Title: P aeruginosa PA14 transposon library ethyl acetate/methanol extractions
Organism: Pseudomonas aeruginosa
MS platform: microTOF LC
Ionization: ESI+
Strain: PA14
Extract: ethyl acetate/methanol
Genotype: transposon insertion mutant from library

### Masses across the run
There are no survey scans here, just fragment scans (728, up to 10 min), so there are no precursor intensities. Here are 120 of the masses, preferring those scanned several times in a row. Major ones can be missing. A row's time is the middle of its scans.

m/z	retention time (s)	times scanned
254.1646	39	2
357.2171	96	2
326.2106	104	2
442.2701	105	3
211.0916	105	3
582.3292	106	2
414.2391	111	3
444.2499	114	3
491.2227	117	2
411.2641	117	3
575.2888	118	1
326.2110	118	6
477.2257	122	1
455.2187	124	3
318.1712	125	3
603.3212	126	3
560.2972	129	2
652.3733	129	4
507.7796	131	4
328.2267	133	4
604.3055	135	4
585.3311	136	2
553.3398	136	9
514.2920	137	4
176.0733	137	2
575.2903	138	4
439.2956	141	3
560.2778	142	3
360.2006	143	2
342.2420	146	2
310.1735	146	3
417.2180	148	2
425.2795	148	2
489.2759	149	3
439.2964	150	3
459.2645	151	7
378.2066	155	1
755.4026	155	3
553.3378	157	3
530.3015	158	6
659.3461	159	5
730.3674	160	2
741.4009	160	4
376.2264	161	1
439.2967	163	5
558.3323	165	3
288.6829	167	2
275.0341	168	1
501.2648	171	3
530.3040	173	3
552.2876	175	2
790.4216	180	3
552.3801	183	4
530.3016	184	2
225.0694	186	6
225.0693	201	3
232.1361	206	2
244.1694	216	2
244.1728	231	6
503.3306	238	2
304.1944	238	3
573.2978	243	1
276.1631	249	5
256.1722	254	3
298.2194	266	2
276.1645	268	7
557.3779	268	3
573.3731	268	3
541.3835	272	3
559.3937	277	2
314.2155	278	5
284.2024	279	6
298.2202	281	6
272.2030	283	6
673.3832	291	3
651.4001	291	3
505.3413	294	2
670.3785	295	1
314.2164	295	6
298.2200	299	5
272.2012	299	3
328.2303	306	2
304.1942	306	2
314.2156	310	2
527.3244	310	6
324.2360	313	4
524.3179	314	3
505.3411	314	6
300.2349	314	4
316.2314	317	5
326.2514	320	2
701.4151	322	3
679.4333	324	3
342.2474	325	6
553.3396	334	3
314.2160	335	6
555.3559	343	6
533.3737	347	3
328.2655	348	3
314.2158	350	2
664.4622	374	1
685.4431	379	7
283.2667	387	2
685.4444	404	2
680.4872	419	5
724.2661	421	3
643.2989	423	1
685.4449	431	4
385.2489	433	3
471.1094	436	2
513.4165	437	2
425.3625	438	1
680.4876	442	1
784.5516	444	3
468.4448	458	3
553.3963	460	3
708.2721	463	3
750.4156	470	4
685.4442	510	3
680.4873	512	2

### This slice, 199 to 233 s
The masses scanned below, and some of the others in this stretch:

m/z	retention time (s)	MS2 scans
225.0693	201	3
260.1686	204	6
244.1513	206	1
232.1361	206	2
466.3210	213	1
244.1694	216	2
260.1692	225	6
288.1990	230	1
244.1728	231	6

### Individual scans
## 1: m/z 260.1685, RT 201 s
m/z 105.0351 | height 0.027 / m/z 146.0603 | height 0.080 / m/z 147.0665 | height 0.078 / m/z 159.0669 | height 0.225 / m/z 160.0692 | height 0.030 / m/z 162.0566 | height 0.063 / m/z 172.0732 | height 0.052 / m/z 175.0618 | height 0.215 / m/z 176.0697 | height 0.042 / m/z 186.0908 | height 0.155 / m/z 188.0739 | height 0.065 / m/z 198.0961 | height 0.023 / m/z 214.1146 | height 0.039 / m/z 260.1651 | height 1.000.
Likely calcium adduct ion: CaC15H26N+. A better scan would help confirm this.

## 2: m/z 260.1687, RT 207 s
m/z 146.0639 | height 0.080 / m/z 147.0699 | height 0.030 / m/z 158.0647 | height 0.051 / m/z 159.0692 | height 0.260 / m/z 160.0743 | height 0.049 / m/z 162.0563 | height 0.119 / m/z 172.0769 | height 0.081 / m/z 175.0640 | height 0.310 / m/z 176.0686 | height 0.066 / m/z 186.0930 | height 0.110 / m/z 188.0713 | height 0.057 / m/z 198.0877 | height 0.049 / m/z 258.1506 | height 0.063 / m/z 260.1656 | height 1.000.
Likely calcium adduct ion: CaC15H26N+.

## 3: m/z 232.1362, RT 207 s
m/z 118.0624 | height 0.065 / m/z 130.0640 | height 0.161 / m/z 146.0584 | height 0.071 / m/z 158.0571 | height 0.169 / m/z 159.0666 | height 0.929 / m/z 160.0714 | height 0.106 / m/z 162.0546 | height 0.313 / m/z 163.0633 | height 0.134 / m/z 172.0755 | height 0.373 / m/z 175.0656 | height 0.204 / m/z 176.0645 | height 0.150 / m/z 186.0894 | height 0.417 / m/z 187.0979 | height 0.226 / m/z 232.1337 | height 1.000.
Fragment formulas: 186.0894 C12H12NO+, 172.0755 C11H10NO+, 162.0546 C9H8NO2+. C14H18NO2+; most likely C14H17NO2 as [M+H]+. No structure assigned. Class: Quinolines and derivatives.

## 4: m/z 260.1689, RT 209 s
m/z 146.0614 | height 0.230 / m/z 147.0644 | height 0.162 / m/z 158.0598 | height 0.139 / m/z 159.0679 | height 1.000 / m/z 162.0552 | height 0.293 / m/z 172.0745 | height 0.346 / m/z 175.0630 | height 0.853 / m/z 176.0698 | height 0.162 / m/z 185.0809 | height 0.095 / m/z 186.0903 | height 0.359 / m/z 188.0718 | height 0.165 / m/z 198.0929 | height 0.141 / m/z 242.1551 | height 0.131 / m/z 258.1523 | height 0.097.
Likely calcium adduct ion: CaC15H26N+.

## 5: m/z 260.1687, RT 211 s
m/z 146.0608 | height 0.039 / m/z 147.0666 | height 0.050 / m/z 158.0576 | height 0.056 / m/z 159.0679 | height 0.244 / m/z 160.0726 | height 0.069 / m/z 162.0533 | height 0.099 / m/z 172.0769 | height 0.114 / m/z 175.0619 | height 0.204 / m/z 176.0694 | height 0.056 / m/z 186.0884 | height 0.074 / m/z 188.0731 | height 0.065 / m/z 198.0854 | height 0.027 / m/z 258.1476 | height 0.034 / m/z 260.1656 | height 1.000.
Likely calcium adduct ion: CaC15H26N+.

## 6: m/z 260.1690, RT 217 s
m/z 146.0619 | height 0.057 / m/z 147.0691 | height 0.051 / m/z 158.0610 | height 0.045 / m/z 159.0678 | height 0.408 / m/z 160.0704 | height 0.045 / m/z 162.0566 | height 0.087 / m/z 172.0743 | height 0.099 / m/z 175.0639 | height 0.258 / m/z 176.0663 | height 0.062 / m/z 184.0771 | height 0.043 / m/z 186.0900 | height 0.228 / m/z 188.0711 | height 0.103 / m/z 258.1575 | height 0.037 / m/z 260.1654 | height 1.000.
Likely calcium adduct ion: CaC15H26N+.

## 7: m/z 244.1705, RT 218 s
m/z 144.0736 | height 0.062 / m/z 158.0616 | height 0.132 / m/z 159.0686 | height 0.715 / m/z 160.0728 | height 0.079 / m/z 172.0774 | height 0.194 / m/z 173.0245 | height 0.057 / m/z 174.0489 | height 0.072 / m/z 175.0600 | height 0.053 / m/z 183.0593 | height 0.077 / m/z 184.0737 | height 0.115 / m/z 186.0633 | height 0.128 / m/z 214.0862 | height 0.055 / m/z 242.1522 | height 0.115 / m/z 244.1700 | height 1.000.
Ion formula C16H22NO+; adduct and structure open. A better scan would help confirm this.

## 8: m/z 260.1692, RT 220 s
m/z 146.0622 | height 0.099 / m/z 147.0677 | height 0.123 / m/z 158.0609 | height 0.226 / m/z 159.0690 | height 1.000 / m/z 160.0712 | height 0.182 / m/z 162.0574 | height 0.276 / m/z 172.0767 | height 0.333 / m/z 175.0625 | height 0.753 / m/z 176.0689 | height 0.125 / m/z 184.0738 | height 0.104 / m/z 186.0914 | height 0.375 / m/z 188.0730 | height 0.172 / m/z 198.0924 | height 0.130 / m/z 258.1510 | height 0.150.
Likely calcium adduct ion: CaC15H26N+.

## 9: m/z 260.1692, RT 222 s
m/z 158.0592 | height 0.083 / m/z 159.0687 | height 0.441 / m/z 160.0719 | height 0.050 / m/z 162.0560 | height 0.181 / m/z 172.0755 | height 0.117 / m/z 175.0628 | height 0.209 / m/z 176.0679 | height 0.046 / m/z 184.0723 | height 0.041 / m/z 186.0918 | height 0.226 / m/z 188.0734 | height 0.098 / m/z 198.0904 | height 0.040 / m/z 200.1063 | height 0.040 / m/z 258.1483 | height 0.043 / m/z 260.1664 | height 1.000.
Likely calcium adduct ion: CaC15H26N+.

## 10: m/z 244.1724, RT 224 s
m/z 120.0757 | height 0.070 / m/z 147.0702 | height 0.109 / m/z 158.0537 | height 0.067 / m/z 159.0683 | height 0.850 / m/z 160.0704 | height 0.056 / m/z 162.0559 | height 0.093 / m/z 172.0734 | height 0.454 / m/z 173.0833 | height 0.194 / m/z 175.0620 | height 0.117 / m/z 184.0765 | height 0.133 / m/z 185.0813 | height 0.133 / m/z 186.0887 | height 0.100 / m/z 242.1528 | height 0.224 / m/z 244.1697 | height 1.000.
Best structure, with high confidence: HHQ, CCCCCCCc1cc(=O)c2ccccc2[nH]1 (C16H21NO, [M+H]+).

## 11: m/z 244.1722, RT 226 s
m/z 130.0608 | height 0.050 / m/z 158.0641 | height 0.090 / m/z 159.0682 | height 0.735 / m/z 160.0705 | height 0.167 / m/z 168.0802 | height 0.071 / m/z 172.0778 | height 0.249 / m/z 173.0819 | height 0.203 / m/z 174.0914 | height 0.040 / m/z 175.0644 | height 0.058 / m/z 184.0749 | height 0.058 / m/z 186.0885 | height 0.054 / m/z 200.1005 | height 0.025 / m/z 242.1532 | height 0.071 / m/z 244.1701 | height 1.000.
Best ion formula, uncertain: C16H22NO+. A better scan would help confirm this.

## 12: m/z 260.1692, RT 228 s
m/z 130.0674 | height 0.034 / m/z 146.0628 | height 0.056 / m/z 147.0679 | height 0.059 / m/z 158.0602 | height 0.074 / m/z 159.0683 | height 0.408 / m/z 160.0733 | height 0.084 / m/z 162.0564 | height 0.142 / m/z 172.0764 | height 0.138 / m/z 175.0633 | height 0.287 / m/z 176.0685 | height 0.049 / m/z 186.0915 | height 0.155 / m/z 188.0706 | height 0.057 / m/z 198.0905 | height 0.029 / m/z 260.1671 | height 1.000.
Likely calcium adduct ion: CaC15H26N+.

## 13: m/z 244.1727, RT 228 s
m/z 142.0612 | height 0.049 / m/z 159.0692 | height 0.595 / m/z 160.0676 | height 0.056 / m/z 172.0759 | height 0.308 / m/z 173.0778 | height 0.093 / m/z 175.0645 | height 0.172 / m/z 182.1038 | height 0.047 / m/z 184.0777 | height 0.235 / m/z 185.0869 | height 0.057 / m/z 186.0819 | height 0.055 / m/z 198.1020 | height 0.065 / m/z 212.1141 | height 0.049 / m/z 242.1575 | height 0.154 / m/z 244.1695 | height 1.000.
[M+H]+ of C16H21NO; best candidate, uncertain: HHQ, CCCCCCCc1cc(=O)c2ccccc2[nH]1. A better scan would help confirm this.
Possible structures for C16H21NO [M+H]+ (probability): HHQ, CCCCCCCc1cc(=O)c2ccccc2[nH]1 0.59; other 0.41

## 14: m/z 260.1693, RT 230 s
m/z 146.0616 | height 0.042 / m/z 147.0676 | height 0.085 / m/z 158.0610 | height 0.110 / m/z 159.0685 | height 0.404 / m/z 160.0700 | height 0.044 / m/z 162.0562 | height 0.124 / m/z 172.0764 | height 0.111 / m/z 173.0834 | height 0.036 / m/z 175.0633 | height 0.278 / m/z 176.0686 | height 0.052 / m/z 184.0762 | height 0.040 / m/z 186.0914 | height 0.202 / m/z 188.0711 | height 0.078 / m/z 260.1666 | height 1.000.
Likely calcium adduct ion: CaC15H26N+.

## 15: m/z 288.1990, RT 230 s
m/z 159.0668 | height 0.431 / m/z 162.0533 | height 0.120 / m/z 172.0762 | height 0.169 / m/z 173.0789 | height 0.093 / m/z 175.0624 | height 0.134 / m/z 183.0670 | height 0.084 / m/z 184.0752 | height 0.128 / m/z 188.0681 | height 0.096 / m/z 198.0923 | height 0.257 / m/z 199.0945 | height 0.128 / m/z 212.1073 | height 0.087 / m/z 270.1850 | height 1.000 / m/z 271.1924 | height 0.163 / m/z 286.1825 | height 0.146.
Mass differences fit H2O to 270.1850. Assigned ions: 270.1850 C18H24NO+, 172.0762 C11H10NO+. Best ion formula, uncertain: C18H26NO2+.

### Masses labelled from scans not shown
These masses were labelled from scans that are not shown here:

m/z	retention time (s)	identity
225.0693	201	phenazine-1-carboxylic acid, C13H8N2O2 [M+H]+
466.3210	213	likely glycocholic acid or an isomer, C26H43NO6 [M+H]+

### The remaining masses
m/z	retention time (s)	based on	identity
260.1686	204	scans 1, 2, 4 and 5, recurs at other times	probably a calcium adduct ion (perhaps background, or a peak's tail)
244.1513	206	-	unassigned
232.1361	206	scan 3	probably C14H17NO2 [M+H]+
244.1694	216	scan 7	probably C16H22NO+
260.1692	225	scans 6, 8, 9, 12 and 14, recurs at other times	probably a calcium adduct ion (perhaps background, or a peak's tail)
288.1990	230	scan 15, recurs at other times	tentatively C18H26NO2+ (perhaps background, or a peak's tail)
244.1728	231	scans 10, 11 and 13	likely HHQ, C16H21NO [M+H]+